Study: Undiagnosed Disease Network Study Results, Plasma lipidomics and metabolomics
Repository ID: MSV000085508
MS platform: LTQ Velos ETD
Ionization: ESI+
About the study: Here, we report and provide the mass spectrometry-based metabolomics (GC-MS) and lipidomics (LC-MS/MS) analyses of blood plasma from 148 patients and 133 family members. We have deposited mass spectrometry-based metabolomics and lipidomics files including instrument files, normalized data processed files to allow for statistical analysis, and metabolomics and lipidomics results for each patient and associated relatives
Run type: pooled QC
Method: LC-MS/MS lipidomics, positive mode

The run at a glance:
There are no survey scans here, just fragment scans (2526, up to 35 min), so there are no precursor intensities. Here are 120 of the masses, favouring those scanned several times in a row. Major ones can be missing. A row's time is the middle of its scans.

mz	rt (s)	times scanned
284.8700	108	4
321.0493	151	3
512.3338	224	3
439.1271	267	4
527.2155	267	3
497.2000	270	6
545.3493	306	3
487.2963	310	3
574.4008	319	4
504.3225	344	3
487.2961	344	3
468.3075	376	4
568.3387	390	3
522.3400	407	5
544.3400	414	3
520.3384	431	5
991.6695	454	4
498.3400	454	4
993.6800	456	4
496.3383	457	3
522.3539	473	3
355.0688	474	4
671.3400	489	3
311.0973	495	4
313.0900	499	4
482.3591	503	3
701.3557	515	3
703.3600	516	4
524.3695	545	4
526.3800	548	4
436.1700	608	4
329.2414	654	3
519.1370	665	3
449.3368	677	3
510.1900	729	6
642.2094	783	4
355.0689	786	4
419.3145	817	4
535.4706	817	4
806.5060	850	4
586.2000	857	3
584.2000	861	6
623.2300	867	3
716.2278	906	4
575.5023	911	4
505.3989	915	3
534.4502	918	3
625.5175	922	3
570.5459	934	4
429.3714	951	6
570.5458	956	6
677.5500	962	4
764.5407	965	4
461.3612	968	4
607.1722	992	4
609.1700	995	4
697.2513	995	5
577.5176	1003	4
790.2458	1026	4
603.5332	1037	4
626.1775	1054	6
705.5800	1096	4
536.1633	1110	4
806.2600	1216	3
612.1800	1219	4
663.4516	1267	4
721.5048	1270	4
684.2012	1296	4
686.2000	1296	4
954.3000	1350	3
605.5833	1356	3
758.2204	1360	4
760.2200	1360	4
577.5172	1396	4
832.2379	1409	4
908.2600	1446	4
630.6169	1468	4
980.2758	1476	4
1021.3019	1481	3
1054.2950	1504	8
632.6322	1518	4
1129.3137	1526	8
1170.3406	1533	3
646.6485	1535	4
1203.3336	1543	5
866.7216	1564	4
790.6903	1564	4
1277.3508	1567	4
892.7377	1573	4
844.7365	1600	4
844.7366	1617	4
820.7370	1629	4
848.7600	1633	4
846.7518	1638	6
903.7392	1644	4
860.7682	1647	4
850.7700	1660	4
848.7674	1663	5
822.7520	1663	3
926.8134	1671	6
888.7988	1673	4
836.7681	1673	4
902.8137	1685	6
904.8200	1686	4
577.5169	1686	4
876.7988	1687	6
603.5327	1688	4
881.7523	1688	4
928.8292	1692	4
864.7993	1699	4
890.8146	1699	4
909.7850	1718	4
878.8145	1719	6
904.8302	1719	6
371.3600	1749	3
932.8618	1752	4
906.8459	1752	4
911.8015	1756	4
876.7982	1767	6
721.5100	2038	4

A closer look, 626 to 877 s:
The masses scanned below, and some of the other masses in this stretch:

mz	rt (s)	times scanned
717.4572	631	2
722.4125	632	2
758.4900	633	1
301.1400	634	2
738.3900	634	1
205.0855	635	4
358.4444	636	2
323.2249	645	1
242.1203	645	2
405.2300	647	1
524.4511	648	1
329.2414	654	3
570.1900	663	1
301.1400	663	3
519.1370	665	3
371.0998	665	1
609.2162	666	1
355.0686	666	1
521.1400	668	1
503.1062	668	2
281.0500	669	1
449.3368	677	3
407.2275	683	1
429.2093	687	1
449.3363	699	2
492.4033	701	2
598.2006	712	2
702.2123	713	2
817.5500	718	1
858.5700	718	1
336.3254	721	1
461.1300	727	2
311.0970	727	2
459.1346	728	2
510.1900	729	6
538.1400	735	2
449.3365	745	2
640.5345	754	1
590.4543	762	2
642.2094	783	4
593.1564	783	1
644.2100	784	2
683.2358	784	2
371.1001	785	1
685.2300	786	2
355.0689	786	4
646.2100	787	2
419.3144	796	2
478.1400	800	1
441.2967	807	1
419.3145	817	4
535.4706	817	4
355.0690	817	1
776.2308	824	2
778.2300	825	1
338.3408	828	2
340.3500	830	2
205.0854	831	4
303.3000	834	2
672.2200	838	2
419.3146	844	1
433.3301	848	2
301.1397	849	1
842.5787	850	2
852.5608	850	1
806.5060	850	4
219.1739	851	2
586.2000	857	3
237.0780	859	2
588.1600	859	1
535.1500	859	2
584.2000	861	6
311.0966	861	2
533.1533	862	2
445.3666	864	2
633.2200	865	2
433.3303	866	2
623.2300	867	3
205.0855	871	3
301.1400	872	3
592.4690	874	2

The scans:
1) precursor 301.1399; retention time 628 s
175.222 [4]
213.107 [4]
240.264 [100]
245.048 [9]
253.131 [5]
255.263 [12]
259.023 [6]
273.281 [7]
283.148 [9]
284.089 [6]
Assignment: The ion is C16H22NaO4+. Another ion of the same compound would help confirm this.

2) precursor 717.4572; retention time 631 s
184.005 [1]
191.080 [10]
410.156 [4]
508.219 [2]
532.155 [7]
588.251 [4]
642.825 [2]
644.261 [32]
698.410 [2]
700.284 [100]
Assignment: Tentative composition C42H61N4O6+. This scan alone may not settle the call. Much of the strong signal is not assigned to this ion.

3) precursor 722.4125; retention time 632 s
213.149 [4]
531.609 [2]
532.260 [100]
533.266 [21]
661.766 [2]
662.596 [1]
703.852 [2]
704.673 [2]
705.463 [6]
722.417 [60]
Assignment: Tentative composition C42H57N3NaO6+. This scan alone may not settle the call.

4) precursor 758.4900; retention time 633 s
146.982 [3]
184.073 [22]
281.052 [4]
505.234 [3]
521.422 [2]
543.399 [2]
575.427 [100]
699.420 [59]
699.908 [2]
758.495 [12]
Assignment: Assigned ions: 699.420 C35H65NaO10P+, 575.427 C33H60NaO6+. A weak lead: PC 30:1;O2, C38H74NO10P, [M+Na]+.

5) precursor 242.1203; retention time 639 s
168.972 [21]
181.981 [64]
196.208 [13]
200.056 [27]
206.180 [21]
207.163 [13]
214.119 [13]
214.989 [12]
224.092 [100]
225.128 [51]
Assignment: Tentative composition C12H20NO2S+. This scan alone may not settle the call. Much of the strong signal is not assigned to this ion.

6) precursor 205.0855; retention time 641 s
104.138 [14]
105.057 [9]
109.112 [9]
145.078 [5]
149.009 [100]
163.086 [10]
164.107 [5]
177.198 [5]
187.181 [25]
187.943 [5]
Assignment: Tentative composition C12H13O3+. This scan alone may not settle the call. Much of the strong signal is not assigned to this ion.

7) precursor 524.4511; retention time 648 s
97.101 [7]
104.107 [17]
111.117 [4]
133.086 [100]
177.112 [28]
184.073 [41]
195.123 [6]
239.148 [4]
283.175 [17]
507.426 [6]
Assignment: Fragments with one fitting formula: 133.086 C6H13O3+, 104.107 C5H14NO+, 97.101 C7H13+. Possible markers: 133.086 (polyethylene glycol unit), 104.107 (choline).

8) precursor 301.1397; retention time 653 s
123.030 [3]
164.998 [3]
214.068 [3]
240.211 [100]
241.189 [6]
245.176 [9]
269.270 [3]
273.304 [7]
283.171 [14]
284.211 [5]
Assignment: Tentative composition C16H22NaO4+. This scan alone may not settle the call.

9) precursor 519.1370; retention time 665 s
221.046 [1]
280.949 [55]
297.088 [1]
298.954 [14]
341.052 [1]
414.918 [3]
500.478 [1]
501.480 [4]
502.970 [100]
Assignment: Likely siloxane background ion. This scan alone may not settle the call.

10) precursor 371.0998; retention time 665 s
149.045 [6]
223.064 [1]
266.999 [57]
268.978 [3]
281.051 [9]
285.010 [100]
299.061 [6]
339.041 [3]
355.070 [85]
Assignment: Likely siloxane background ion. This scan alone may not settle the call.

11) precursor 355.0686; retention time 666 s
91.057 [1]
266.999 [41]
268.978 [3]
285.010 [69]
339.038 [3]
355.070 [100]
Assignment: Likely siloxane background ion.

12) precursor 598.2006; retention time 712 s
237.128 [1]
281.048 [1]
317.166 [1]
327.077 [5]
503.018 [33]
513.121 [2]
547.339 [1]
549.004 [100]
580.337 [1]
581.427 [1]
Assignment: Likely siloxane background ion. This scan alone may not settle the call.

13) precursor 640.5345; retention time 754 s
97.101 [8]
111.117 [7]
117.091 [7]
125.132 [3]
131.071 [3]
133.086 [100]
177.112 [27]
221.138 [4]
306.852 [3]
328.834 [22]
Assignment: Fragment formulas: 117.091 C6H13O2+, 111.117 C8H15+, 97.101 C7H13+. Tentatively CCCCCCCCCCCCCCCCCCOCCOCCOCCOCCOCCOCCOCCOCCO or a related isomer (C34H70O9, [M+NH4]+).

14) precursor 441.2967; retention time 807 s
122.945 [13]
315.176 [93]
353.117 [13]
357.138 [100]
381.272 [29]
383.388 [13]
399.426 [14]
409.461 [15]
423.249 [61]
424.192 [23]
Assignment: The ion is C26H42NaO4+. Another ion of the same compound would help confirm this.

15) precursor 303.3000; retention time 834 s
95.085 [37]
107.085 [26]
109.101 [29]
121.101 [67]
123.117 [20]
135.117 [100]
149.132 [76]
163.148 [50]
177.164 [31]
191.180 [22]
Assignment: Ranked ion formulas (unconfirmed): C17H39N2O2+, score 0.30. Fragments with one fitting formula: 95.085 C7H11+.

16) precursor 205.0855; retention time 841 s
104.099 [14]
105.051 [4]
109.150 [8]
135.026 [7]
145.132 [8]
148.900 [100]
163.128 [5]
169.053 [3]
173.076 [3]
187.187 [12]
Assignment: Tentative composition C12H13O3+. This scan alone may not settle the call. Much of the strong signal is not assigned to this ion.

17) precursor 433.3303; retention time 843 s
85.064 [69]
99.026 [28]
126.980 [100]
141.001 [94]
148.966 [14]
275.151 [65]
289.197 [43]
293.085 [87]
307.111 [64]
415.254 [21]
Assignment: Tentative composition C27H45O4+. This scan alone may not settle the call. Much of the strong signal is not assigned to this ion.

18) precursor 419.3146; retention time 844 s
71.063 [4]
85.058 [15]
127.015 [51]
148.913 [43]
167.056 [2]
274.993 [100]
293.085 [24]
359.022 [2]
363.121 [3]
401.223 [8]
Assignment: Tentative composition C26H43O4+. This scan alone may not settle the call. Much of the strong signal is not assigned to this ion.

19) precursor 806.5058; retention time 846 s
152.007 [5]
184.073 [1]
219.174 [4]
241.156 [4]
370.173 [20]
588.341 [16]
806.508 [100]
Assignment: Fragments: 370.173 C18H25N3NaO4+, 241.156 C15H22NaO+, 219.174 C15H23O+, 152.007 C3H3N3NaO3+. Tentatively CC(C)Cc1cc(Cn2c(=O)n(Cc3cc(CC(C)C)c(O)c(C(C)(C)C)c3)c(=O)n(Cc3cc(CC(C)C)c(O)c(C(C)(C)C)c3)c2=O)cc(C(C)(C)C)c1O or a related isomer (C48H69N3O6, [M+Na]+).

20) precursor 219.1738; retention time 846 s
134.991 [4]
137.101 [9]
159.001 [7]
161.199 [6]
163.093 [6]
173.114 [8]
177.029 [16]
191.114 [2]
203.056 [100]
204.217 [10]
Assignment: The ion is C15H23O+. This scan alone may not settle the call. Much of the strong signal is not assigned to this ion.

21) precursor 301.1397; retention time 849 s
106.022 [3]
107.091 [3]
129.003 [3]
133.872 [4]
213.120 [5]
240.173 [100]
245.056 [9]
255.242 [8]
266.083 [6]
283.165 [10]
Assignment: Tentative composition C16H22NaO4+. This scan alone may not settle the call.

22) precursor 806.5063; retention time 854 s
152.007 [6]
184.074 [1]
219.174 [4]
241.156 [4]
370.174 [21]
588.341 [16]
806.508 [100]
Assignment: Assigned product ions: 370.174 C18H25N3NaO4+, 152.007 C3H3N3NaO3+. Tentatively CC(C)Cc1cc(Cn2c(=O)n(Cc3cc(CC(C)C)c(O)c(C(C)(C)C)c3)c(=O)n(Cc3cc(CC(C)C)c(O)c(C(C)(C)C)c3)c2=O)cc(C(C)(C)C)c1O or a related isomer (C48H69N3O6, [M+Na]+).

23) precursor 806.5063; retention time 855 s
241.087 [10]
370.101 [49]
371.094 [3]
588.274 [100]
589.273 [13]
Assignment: Tentative composition C48H69N3NaO6+. This scan alone may not settle the call. Much of the strong signal is not assigned to this ion.

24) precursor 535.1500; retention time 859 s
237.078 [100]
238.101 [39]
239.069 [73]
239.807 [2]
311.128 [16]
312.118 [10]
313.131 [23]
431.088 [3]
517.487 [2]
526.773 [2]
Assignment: Ranked ion formulas (unconfirmed): C28H24FN2O8+, score 0.09.

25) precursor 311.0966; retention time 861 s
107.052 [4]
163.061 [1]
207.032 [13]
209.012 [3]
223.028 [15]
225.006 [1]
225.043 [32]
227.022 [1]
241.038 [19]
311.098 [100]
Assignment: Likely siloxane background ion.

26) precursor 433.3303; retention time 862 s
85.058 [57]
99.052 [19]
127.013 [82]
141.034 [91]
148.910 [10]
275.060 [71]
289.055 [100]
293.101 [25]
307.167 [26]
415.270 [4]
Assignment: Tentative composition C27H45O4+. This scan alone may not settle the call. Much of the strong signal is not assigned to this ion.

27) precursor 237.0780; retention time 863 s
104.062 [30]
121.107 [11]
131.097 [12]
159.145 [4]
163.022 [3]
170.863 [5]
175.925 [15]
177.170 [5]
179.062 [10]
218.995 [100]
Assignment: Tentative composition C12H14ClN2O+. This scan alone may not settle the call. Much of the strong signal is not assigned to this ion.

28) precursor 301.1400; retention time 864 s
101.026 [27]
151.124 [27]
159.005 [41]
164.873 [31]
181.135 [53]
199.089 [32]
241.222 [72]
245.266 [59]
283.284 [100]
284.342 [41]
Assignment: Tentative composition C16H22NaO4+. This scan alone may not settle the call.

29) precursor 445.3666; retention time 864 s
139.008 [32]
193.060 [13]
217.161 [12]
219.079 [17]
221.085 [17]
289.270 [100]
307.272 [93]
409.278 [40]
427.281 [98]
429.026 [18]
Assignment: Tentative composition C29H49O3+. This scan alone may not settle the call. Much of the strong signal is not assigned to this ion.

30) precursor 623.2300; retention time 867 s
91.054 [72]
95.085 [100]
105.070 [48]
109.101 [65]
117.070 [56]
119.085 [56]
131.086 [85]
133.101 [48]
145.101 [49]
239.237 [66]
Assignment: Ranked ion formulas (unconfirmed): C34H41O7P2+, score 0.56; C30H39O14+, score 0.13. Top candidate: [M+H]+ of C34H40O7P2. If C34H41O7P2+: fragment formulas: 239.237 C16H31O+, 131.086 C10H11+, 117.070 C9H9+, 109.101 C8H13+, 95.085 C7H11+, 91.054 C7H7+.

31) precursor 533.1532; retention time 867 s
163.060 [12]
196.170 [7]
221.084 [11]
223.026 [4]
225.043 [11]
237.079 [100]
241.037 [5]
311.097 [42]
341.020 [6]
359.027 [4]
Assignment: Ranked ion formulas (unconfirmed): C20H29N4O11S+, score 0.28. Fragments with one fitting formula: 163.060 C6H11O5+.

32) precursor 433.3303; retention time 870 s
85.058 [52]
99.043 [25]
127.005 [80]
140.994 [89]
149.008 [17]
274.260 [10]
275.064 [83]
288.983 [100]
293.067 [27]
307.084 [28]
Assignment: Tentative composition C27H45O4+. This scan alone may not settle the call. Much of the strong signal is not assigned to this ion.

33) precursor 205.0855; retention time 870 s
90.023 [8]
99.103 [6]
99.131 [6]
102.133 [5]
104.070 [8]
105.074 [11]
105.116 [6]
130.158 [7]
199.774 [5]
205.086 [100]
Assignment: Tentative composition C12H13O3+. This scan alone may not settle the call.

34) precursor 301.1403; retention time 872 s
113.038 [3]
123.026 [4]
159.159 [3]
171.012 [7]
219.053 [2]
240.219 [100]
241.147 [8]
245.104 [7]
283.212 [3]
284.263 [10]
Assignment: The ion is C16H22NaO4+. Another ion of the same compound would help confirm this.

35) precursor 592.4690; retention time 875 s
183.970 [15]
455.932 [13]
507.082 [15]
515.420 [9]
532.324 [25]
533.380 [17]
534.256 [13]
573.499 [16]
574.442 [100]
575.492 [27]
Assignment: The ion is C32H67NO6P+. This scan alone may not settle the call. Much of the strong signal is not assigned to this ion.

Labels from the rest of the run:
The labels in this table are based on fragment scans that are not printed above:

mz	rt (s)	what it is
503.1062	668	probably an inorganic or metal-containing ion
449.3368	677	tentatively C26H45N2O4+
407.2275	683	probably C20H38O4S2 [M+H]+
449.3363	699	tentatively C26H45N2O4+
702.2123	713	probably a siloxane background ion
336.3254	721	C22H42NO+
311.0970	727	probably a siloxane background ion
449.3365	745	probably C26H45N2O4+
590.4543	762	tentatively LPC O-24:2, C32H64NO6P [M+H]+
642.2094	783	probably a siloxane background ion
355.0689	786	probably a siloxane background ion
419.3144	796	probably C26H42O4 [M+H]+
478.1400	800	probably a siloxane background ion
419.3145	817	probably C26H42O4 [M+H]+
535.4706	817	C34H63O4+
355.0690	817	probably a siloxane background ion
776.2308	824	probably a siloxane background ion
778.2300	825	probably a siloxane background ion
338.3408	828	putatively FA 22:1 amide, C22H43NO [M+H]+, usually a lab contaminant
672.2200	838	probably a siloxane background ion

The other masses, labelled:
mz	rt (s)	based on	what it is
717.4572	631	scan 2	tentatively C42H61N4O6+ (the spectrum may be mixed)
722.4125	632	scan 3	tentatively C42H57N3NaO6+
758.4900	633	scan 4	tentatively PC 30:1;O2, C38H74NO10P [M+Na]+
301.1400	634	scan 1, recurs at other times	probably C16H22NaO4+ (perhaps background, or a peak's tail)
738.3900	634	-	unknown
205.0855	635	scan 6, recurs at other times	tentatively C12H13O3+ (the spectrum may be mixed) (perhaps background, or a peak's tail)
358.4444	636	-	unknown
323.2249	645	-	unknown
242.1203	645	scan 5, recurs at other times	tentatively C12H20NO2S+ (the spectrum may be mixed) (perhaps background, or a peak's tail)
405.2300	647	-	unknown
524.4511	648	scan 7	unknown
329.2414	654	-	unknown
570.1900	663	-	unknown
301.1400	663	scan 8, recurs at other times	tentatively C16H22NaO4+ (perhaps background, or a peak's tail)
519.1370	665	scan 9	probably a siloxane background ion
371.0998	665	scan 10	probably a siloxane background ion
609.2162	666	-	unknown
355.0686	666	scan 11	probably a siloxane background ion
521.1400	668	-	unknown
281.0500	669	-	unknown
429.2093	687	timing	probably [M+Na]+ of the molecule that gives 407.2275 (C20H38O4S2)
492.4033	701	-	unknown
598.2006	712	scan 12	probably a siloxane background ion
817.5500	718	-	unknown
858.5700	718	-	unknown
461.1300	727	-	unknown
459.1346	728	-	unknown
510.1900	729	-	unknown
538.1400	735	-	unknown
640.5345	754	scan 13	tentatively CCCCCCCCCCCCCCCCCCOCCOCCOCCOCCOCCOCCOCCOCCO or an isomer, C34H70O9 [M+NH4]+, usually a lab contaminant
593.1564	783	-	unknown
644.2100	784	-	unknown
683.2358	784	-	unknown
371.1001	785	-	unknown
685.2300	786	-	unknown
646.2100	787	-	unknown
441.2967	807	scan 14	probably C26H42NaO4+
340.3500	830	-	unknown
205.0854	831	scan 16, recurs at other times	tentatively C12H13O3+ (the spectrum may be mixed) (perhaps background, or a peak's tail)
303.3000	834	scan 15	unknown
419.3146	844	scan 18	tentatively C26H43O4+ (the spectrum may be mixed)
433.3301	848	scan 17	tentatively C27H45O4+ (the spectrum may be mixed)
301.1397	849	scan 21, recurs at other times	tentatively C16H22NaO4+ (perhaps background, or a peak's tail)
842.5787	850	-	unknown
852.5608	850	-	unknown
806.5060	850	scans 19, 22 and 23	tentatively CC(C)Cc1cc(Cn2c(=O)n(Cc3cc(CC(C)C)c(O)c(C(C)(C)C)c3)c(=O)n(Cc3cc(CC(C)C)c(O)c(C(C)(C)C)c3)c2=O)cc(C(C)(C)C)c1O or an isomer, C48H69N3O6 [M+Na]+, usually a lab contaminant
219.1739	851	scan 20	probably C15H23O+ (the spectrum may be mixed)
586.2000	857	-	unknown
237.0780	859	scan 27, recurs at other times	tentatively C12H14ClN2O+ (the spectrum may be mixed) (perhaps background, or a peak's tail)
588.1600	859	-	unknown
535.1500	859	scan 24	unknown
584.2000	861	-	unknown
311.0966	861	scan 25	probably a siloxane background ion
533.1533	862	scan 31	unknown
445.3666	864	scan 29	tentatively C29H49O3+ (the spectrum may be mixed)
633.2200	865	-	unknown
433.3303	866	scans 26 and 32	tentatively C27H45O4+ (the spectrum may be mixed)
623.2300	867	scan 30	unknown
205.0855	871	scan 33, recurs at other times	tentatively C12H13O3+ (perhaps background, or a peak's tail)
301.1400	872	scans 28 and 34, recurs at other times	tentatively C16H22NaO4+ (perhaps background, or a peak's tail)
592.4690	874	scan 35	probably C32H67NO6P+ (the spectrum may be mixed)

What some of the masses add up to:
- At 683 s, 2 masses probably come from one molecule, C20H38O4S2: 407.2275 [M+H]+ and 429.2093 [M+Na]+.